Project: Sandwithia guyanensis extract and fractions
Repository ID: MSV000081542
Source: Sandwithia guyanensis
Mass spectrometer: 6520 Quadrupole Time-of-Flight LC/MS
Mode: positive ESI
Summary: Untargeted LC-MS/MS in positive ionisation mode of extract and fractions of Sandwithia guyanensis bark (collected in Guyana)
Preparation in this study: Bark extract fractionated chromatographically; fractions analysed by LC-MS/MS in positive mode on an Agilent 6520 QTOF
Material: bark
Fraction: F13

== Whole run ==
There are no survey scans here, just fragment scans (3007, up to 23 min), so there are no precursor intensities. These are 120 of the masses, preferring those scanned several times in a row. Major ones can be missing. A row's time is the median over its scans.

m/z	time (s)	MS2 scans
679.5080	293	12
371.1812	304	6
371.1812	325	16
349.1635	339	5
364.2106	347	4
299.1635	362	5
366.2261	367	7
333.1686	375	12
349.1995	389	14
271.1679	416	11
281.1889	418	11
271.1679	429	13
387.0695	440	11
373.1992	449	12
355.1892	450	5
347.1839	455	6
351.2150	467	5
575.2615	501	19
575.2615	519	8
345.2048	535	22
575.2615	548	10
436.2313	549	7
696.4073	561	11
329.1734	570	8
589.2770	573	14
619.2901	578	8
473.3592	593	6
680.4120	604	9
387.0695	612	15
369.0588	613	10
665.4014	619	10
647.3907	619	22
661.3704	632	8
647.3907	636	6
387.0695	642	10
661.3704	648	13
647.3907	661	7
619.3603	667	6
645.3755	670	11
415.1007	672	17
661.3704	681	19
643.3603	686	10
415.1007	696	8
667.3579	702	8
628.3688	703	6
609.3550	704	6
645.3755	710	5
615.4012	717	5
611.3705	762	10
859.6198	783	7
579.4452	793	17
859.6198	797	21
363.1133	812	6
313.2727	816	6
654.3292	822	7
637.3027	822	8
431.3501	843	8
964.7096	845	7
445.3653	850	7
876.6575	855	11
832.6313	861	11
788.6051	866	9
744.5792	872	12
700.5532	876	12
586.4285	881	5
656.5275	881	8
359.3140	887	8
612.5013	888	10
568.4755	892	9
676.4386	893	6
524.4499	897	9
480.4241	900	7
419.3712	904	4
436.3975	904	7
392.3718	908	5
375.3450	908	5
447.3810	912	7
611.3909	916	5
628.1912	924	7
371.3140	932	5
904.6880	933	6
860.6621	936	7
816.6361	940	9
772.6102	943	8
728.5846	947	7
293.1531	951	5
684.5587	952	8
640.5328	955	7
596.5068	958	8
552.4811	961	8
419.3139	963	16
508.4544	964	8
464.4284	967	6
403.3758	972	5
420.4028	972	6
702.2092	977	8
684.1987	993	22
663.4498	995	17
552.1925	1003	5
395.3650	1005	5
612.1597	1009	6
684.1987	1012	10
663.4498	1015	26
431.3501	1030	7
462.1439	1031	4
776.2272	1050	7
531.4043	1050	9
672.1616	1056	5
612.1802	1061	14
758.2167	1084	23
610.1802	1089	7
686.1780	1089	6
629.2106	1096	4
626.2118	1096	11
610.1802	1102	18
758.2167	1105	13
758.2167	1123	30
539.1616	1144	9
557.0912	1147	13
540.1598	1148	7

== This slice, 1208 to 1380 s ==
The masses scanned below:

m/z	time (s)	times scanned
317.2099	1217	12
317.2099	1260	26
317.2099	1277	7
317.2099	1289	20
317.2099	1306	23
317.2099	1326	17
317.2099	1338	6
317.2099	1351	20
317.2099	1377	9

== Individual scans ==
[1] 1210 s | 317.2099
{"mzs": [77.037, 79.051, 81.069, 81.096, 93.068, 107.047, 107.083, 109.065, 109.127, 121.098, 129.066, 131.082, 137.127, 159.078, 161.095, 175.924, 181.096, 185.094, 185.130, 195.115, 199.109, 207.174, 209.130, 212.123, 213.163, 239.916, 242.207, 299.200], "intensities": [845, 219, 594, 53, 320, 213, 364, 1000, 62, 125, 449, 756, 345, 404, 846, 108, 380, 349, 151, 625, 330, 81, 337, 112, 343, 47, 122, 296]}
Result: Ion C20H29O3+, likely [M+H]+ of C20H28O3; structure open. Much of the strong signal is not assigned to this ion.

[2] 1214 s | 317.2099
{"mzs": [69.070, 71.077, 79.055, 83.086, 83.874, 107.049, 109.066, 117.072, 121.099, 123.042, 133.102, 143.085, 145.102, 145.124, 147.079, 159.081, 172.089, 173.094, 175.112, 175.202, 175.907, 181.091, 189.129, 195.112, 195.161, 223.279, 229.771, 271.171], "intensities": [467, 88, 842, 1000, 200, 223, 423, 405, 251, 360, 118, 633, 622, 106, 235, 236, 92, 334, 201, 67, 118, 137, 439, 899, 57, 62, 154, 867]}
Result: Ion formula C20H29O3+; adduct and structure open.

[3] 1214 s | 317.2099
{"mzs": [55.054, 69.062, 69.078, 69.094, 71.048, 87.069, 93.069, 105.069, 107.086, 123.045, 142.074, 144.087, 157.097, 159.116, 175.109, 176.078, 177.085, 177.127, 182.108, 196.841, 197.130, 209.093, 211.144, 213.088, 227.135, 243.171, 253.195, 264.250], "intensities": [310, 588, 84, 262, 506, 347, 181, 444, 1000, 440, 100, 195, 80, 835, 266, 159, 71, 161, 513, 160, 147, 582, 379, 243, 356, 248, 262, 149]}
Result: Ion C20H29O3+, likely [M+H]+ of C20H28O3; structure open.

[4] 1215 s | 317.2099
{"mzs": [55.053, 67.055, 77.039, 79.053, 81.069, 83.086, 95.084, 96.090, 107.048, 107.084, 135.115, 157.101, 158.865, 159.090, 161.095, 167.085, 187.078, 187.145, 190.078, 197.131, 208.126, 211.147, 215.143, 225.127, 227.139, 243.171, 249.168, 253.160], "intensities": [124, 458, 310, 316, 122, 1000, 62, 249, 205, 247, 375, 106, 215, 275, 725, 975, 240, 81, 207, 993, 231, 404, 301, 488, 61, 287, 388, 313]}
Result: Ion formula C20H29O3+; adduct and structure open.
Candidates, with the chance of each: delta-12-PGJ2 (LMFA03010020), CCCCCC(O)CC=C1C(=O)C=CC1CC=CCCCC(=O)O as [M+H-H2O]+ 0.06; CC(C)=CC1CC(C)C2CCC(C)C3=C2C1(O)C(C)=C(O)C3=O as [M+H]+ 0.06; something else 0.88
Annotated peaks: 55.053 C4H7+; 67.055 C5H7+; 77.039 C6H5+; 81.069 C6H9+; 83.086 C6H11+; 157.101 C12H13+ (loss of C8H16O3); 161.095 C11H13O+ (loss of C9H16O2); 167.085 C13H11+; 211.147 C16H19+ (loss of C4H10O3); 215.143 C15H19O+ (loss of C5H10O2); 253.160 C18H21O+

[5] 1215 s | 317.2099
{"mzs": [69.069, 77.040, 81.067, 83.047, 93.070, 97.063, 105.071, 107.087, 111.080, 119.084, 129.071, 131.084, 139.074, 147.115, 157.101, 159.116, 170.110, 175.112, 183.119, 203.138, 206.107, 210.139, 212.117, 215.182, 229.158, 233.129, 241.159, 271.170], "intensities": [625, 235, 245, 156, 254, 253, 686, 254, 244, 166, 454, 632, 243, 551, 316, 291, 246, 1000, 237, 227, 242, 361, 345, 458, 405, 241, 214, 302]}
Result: Ion C20H29O3+, likely [M+H]+ of C20H28O3; structure open.

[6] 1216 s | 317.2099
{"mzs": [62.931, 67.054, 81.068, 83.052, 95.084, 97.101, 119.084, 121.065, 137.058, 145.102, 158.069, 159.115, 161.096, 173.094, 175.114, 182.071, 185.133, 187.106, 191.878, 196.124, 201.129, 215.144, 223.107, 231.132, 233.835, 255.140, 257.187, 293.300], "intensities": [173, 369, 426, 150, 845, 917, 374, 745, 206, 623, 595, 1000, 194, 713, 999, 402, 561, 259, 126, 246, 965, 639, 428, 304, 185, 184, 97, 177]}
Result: Ion C20H29O3+, likely [M+H]+ of C20H28O3; structure open.

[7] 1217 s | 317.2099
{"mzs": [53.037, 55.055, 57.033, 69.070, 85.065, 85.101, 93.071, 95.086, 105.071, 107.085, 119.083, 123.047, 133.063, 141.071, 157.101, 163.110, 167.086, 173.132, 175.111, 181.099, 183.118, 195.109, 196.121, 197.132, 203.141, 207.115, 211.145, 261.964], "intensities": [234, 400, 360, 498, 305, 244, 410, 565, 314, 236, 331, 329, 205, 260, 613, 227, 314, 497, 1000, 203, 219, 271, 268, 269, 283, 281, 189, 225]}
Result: Ion formula C20H29O3+; adduct and structure open.
Candidates for C20H28O3 [M+H]+, with the chance of each: Petasin, C=C(C)C1CC2(C)C(=CC1=O)CCC(OC(=O)C(C)=CC)C2C 0.23; 5,6-epoxyretinoate, CC(C=CC12OC1(C)CCCC2(C)C)=CC=CC(C)=CC(=O)O 0.07; something else 0.70
Annotated peaks: 55.055 C4H7+; 57.033 C3H5O+; 69.070 C5H9+; 85.065 C5H9O+; 85.101 C6H13+; 93.071 C7H9+; 95.086 C7H11+; 105.071 C8H9+; 107.085 C8H11+; 157.101 C12H13+ (loss of C8H16O3); 167.086 C13H11+; 173.132 C13H17+ (loss of C7H12O3); 183.118 C14H15+ (loss of C6H14O3); 197.132 C15H17+ (loss of C5H12O3)

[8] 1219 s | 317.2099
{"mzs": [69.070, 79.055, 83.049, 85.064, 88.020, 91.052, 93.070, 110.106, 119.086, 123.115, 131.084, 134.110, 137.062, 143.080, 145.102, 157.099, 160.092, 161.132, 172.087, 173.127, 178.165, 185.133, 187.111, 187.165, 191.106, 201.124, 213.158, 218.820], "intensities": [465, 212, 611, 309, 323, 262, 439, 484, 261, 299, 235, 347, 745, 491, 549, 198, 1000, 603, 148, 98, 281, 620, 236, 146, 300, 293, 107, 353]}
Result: Ion formula C20H29O3+; adduct and structure open. Much of the strong signal is not assigned to this ion.

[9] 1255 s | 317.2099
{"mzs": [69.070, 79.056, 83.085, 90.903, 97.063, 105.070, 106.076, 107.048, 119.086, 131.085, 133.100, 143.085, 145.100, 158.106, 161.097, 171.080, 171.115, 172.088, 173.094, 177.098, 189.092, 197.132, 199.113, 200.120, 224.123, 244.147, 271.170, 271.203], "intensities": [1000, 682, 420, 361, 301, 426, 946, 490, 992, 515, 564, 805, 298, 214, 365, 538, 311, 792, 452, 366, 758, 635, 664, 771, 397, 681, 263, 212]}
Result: Ion formula C20H29O3+; adduct and structure open.
Annotated peaks: 69.070 C5H9+; 83.085 C6H11+; 105.070 C8H9+; 119.086 C9H11+ (loss of C11H18O3); 131.085 C10H11+ (loss of C10H18O3); 143.085 C11H11+ (loss of C9H18O3); 145.100 C11H13+ (loss of C9H16O3); 171.080 C12H11O+ (loss of C8H18O2); 172.088 C12H12O+•; 189.092 C12H13O2+ (loss of C8H16O); 197.132 C15H17+ (loss of C5H12O3); 200.120 C14H16O+•; 244.147 C16H20O2+•; 271.170 C18H23O2+ (loss of C2H6O)

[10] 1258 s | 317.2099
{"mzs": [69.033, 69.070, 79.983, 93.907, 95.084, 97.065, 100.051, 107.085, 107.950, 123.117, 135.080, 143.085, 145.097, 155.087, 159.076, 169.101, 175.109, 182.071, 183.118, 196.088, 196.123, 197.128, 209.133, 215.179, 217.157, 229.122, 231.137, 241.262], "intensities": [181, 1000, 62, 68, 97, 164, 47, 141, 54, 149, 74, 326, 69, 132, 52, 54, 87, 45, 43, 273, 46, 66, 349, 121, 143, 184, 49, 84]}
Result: Ion formula C20H29O3+; adduct and structure open.
Annotated peaks: 69.033 C4H5O+; 69.070 C5H9+; 97.065 C6H9O+; 107.085 C8H11+; 123.117 C9H15+ (loss of C11H14O3); 135.080 C9H11O+ (loss of C11H18O2); 143.085 C11H11+ (loss of C9H18O3); 169.101 C13H13+ (loss of C7H16O3); 215.179 C16H23+ (loss of C4H6O3); 229.122 C15H17O2+ (loss of C5H12O); 231.137 C15H19O2+ (loss of C5H10O)

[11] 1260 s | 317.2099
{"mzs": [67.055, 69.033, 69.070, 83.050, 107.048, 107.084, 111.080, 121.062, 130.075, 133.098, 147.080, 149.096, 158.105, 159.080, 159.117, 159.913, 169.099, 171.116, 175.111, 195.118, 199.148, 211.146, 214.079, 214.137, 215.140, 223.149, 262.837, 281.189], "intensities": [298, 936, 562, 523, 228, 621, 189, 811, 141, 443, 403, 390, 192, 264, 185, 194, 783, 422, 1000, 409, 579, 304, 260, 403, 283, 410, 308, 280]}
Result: Ion formula C20H29O3+; adduct and structure open.
Candidates for C20H28O3 [M+H]+, with the chance of each: phytocassane D, C=CC1=CC(=O)C2C(CCC3C(C)(C)C(O)C(=O)CC23C)C1C 0.13; phytocassane E, C=CC1=CC(=O)C2C(CCC3C(C)(C)C(=O)CC(O)C23C)C1C 0.07; Mytatrienediol, COc1ccc2c(c1)CCC1C2CCC2(C)C1CC(C)(O)C2O 0.07; Phytocassane A, C=CC1=CC(=O)C2C(CCC3C(C)(C)C(=O)C(O)CC23C)C1C 0.04; something else 0.69
Annotated peaks: 67.055 C5H7+; 69.033 C4H5O+; 69.070 C5H9+; 83.050 C5H7O+; 111.080 C7H11O+; 147.080 C10H11O+ (loss of C10H18O2); 149.096 C10H13O+ (loss of C10H16O2); 159.080 C11H11O+ (loss of C9H18O2); 159.117 C12H15+ (loss of C8H14O3); 171.116 C13H15+ (loss of C7H14O3); 175.111 C12H15O+ (loss of C8H14O2); 199.148 C15H19+ (loss of C5H10O3); 281.189 C20H25O+ (loss of 2 H2O)

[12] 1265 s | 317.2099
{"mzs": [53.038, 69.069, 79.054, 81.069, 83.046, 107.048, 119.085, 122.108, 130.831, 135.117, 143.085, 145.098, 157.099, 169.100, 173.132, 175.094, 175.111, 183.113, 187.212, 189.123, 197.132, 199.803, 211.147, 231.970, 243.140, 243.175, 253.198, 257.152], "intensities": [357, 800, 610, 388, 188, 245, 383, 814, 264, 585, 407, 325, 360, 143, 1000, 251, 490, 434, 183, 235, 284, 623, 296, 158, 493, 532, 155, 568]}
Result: Ion formula C20H29O3+; adduct and structure open.
Annotated peaks: 53.038 C4H5+; 79.054 C6H7+; 81.069 C6H9+; 107.048 C7H7O+; 119.085 C9H11+ (loss of C11H18O3); 135.117 C10H15+ (loss of C10H14O3); 143.085 C11H11+ (loss of C9H18O3); 169.100 C13H13+ (loss of C7H16O3); 173.132 C13H17+ (loss of C7H12O3); 175.111 C12H15O+ (loss of C8H14O2); 197.132 C15H17+ (loss of C5H12O3); 243.175 C17H23O+ (loss of C3H6O2)

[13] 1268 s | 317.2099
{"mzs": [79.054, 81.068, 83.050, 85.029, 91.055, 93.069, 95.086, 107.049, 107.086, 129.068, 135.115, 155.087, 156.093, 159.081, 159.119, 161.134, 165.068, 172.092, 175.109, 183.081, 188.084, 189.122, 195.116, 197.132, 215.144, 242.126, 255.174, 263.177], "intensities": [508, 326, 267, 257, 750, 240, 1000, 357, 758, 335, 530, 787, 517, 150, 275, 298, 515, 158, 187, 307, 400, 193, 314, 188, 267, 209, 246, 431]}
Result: Ion formula C20H29O3+; adduct and structure open.
Annotated peaks: 79.054 C6H7+; 83.050 C5H7O+; 85.029 C4H5O2+; 91.055 C7H7+; 93.069 C7H9+; 95.086 C7H11+; 107.049 C7H7O+; 107.086 C8H11+; 156.093 C12H12+•; 159.081 C11H11O+ (loss of C9H18O2); 188.084 C12H12O2+•; 197.132 C15H17+ (loss of C5H12O3); 215.144 C15H19O+ (loss of C5H10O2); 255.174 C18H23O+ (loss of C2H6O2)

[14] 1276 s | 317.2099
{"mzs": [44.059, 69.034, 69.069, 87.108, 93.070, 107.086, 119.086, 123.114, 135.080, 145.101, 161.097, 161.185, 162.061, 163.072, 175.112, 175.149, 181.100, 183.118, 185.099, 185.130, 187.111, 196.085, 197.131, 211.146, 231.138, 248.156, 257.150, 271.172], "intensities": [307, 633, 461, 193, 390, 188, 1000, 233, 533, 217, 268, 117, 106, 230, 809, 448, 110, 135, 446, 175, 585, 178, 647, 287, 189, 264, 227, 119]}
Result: Ion formula C20H29O3+; adduct and structure open.
Annotated peaks: 69.034 C4H5O+; 69.069 C5H9+; 93.070 C7H9+; 107.086 C8H11+; 119.086 C9H11+ (loss of C11H18O3); 135.080 C9H11O+ (loss of C11H18O2); 145.101 C11H13+ (loss of C9H16O3); 175.112 C12H15O+ (loss of C8H14O2); 175.149 C13H19+ (loss of C7H10O3); 187.111 C13H15O+ (loss of C7H14O2); 231.138 C15H19O2+ (loss of C5H10O); 248.156 C19H20+•

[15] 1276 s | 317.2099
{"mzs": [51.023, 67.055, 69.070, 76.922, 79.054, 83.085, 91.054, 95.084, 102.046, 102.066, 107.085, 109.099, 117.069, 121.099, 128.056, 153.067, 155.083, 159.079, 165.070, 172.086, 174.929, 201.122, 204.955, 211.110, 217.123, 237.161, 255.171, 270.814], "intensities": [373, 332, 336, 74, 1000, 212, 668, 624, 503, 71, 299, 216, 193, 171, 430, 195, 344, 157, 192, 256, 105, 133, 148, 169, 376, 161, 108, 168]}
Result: Ion formula C20H29O3+; adduct and structure open.
Annotated peaks: 51.023 C4H3+; 67.055 C5H7+; 69.070 C5H9+; 79.054 C6H7+; 91.054 C7H7+; 102.046 C8H6+•; 107.085 C8H11+; 165.070 C13H9+; 217.123 C14H17O2+ (loss of C6H12O)

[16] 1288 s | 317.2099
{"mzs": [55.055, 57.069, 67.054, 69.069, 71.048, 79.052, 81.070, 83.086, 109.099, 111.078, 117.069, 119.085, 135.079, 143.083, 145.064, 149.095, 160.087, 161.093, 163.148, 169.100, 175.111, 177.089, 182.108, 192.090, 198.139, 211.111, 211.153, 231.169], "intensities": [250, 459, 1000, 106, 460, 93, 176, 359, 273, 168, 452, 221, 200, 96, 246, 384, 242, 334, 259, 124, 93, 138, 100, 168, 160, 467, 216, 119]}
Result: Ion formula C20H29O3+; adduct and structure open.
Candidates for C20H32O5 [M+H-2H2O]+, with the chance of each: PGI2, CCCCCC(O)C=CC1C(O)CC2OC(=CCCCC(=O)O)CC21 0.06; PGD2 (LMFA03010004), CCCCCC(O)C=CC1C(=O)CC(O)C1CC=CCCCC(=O)O 0.04; something else 0.90
Annotated peaks: 55.055 C4H7+; 57.069 C4H9+; 67.054 C5H7+; 69.069 C5H9+; 71.048 C4H7O+; 81.070 C6H9+; 83.086 C6H11+; 117.069 C9H9+; 119.085 C9H11+ (loss of C11H18O3); 145.064 C10H9O+ (loss of C10H20O2); 149.095 C10H13O+ (loss of C10H16O2); 163.148 C12H19+ (loss of C8H10O3); 175.111 C12H15O+ (loss of C8H14O2); 198.139 C15H18+•

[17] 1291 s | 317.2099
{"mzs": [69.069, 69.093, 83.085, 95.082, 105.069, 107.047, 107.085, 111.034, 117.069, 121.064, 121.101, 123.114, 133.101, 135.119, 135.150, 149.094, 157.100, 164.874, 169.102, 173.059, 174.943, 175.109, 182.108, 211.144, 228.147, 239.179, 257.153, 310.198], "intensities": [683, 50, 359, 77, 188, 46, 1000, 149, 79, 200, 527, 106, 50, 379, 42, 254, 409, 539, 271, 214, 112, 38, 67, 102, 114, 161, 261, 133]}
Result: Ion formula C20H29O3+; adduct and structure open.
Annotated peaks: 69.069 C5H9+; 83.085 C6H11+; 105.069 C8H9+; 107.085 C8H11+; 121.064 C8H9O+ (loss of C12H20O2); 121.101 C9H13+ (loss of C11H16O3); 133.101 C10H13+ (loss of C10H16O3); 239.179 C18H23+ (loss of C2H6O3); 257.153 C17H21O2+ (loss of C3H8O)

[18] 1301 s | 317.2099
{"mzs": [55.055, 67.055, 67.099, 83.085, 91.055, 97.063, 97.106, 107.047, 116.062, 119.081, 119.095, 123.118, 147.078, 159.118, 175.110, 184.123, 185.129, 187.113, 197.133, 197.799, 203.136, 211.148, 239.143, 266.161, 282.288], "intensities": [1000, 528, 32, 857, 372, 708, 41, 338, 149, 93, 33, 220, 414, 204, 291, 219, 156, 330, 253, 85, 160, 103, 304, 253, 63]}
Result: Ion formula C20H29O3+; adduct and structure open.
Annotated peaks: 55.055 C4H7+; 67.055 C5H7+; 83.085 C6H11+; 91.055 C7H7+; 116.062 C9H8+•; 123.118 C9H15+ (loss of C11H14O3); 159.118 C12H15+ (loss of C8H14O3); 197.133 C15H17+ (loss of C5H12O3); 211.148 C16H19+ (loss of C4H10O3); 239.143 C17H19O+

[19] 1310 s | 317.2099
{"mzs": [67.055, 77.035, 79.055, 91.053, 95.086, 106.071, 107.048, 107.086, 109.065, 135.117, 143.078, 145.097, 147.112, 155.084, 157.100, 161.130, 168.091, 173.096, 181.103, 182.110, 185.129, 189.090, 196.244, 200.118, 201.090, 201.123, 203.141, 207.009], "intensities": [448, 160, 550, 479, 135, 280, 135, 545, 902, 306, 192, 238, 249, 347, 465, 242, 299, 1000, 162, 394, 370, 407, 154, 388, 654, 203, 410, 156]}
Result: Ion formula C20H29O3+; adduct and structure open.
Annotated peaks: 67.055 C5H7+; 79.055 C6H7+; 91.053 C7H7+; 95.086 C7H11+; 107.048 C7H7O+; 107.086 C8H11+; 109.065 C7H9O+; 135.117 C10H15+ (loss of C10H14O3); 157.100 C12H13+ (loss of C8H16O3); 173.096 C12H13O+ (loss of C8H16O2); 182.110 C14H14+•; 201.090 C13H13O2+ (loss of C7H16O)

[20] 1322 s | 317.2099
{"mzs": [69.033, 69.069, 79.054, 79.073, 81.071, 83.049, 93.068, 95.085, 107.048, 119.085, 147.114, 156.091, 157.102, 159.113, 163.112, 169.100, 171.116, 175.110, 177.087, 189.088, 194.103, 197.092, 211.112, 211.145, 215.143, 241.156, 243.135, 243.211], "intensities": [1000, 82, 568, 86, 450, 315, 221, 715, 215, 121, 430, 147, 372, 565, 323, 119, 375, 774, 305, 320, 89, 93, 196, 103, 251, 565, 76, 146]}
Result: Ion formula C20H29O3+; adduct and structure open.
Annotated peaks: 69.033 C4H5O+; 79.054 C6H7+; 81.071 C6H9+; 83.049 C5H7O+; 95.085 C7H11+; 157.102 C12H13+ (loss of C8H16O3); 163.112 C11H15O+ (loss of C9H14O2); 171.116 C13H15+ (loss of C7H14O3); 215.143 C15H19O+ (loss of C5H10O2); 243.211 C18H27+ (loss of C2H2O3)

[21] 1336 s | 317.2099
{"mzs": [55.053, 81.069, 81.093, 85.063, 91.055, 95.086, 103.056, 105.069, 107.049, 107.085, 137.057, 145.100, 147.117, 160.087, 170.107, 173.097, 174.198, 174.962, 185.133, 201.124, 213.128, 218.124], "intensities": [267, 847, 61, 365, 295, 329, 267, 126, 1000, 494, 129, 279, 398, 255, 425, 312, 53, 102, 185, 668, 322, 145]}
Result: Ion formula C20H29O3+; adduct and structure open.
Annotated peaks: 81.069 C6H9+; 91.055 C7H7+; 95.086 C7H11+; 105.069 C8H9+; 107.049 C7H7O+; 107.085 C8H11+; 145.100 C11H13+ (loss of C9H16O3); 147.117 C11H15+ (loss of C9H14O3); 185.133 C14H17+ (loss of C6H12O3); 213.128 C15H17O+ (loss of C5H12O2)

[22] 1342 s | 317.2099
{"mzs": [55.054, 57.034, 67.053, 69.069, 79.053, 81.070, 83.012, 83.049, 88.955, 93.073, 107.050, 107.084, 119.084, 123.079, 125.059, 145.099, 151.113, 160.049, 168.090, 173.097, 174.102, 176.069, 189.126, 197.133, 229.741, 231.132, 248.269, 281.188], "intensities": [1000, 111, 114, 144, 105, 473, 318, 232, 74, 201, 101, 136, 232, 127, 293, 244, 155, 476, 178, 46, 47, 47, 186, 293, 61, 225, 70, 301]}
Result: Ion formula C20H29O3+; adduct and structure open.
Annotated peaks: 55.054 C4H7+; 57.034 C3H5O+; 69.069 C5H9+; 81.070 C6H9+; 83.012 C4H3O2+; 83.049 C5H7O+; 107.050 C7H7O+; 125.059 C7H9O2+ (loss of C13H20O); 197.133 C15H17+ (loss of C5H12O3)

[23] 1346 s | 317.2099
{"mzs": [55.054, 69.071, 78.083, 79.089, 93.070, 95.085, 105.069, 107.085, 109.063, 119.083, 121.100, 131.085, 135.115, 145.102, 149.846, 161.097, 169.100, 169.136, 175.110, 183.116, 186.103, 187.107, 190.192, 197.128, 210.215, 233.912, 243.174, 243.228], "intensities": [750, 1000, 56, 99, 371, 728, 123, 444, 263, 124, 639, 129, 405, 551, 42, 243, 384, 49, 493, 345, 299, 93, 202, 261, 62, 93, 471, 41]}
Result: Ion formula C20H29O3+; adduct and structure open.
Candidates for C20H28O3 [M+H]+, with the chance of each: 5,6-epoxyretinoate, CC(C=CC12OC1(C)CCCC2(C)C)=CC=CC(C)=CC(=O)O 0.19; hydroxyretinoate, CC(C=CC1=C(C)C(O)CCC1(C)C)=CC=CC(C)=CC(=O)O 0.12; C=CC1(C)CC2CCC3C(C)(C(=O)O)CCCC3(C)C2=CC1=O 0.04; something else 0.65
Annotated peaks: 55.054 C4H7+; 69.071 C5H9+; 93.070 C7H9+; 95.085 C7H11+; 105.069 C8H9+; 107.085 C8H11+; 131.085 C10H11+ (loss of C10H18O3); 145.102 C11H13+ (loss of C9H16O3); 161.097 C11H13O+ (loss of C9H16O2); 183.116 C14H15+ (loss of C6H14O3); 186.103 C13H14O+•; 243.174 C17H23O+ (loss of C3H6O2)

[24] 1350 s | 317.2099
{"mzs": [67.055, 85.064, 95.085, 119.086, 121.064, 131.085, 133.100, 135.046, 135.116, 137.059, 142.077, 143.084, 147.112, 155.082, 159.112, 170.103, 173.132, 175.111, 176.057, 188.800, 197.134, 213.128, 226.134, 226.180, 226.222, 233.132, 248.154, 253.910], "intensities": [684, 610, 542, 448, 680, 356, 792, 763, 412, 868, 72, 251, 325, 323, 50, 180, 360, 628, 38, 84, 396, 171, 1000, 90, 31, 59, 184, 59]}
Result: Ion formula C20H29O3+; adduct and structure open.
Annotated peaks: 67.055 C5H7+; 85.064 C5H9O+; 95.085 C7H11+; 119.086 C9H11+ (loss of C11H18O3); 121.064 C8H9O+ (loss of C12H20O2); 135.116 C10H15+ (loss of C10H14O3); 137.059 C8H9O2+ (loss of C12H20O); 175.111 C12H15O+ (loss of C8H14O2); 213.128 C15H17O+ (loss of C5H12O2); 226.134 C16H18O+•; 233.132 C18H17+

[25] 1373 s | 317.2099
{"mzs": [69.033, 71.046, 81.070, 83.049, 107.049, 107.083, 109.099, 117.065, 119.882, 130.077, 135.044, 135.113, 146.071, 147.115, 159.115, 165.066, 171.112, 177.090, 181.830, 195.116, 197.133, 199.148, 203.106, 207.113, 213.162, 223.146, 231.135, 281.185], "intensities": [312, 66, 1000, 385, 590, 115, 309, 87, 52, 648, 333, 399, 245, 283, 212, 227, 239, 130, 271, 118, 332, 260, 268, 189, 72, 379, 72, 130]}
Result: Ion formula C20H29O3+; adduct and structure open.
Annotated peaks: 69.033 C4H5O+; 81.070 C6H9+; 83.049 C5H7O+; 107.049 C7H7O+; 130.077 C10H10+•; 135.044 C8H7O2+ (loss of C12H22O); 197.133 C15H17+ (loss of C5H12O3); 199.148 C15H19+ (loss of C5H10O3); 203.106 C13H15O2+ (loss of C7H14O)

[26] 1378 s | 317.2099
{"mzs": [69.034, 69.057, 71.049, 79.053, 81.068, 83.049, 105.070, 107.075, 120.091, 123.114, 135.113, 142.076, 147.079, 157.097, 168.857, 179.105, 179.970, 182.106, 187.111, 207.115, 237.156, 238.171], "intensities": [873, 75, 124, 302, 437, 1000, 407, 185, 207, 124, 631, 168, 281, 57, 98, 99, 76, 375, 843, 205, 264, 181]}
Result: Ion formula C20H29O3+; adduct and structure open.
Annotated peaks: 69.034 C4H5O+; 71.049 C4H7O+; 83.049 C5H7O+; 105.070 C8H9+; 187.111 C13H15O+ (loss of C7H14O2); 238.171 C18H22+•

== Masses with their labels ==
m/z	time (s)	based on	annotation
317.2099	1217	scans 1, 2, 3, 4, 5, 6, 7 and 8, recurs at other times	probably C20H28O3 [M+H]+ (the spectrum may be mixed) (perhaps background, or a peak's tail)
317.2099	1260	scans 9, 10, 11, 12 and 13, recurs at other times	C20H29O3+ (perhaps background, or a peak's tail)
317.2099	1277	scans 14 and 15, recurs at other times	C20H29O3+ (perhaps background, or a peak's tail)
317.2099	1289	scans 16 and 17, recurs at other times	C20H29O3+ (perhaps background, or a peak's tail)
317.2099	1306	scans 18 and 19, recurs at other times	C20H29O3+ (perhaps background, or a peak's tail)
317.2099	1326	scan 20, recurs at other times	C20H29O3+ (perhaps background, or a peak's tail)
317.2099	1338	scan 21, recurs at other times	C20H29O3+ (perhaps background, or a peak's tail)
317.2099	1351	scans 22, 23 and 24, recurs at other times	C20H29O3+ (perhaps background, or a peak's tail)
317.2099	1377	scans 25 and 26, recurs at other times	C20H29O3+ (perhaps background, or a peak's tail)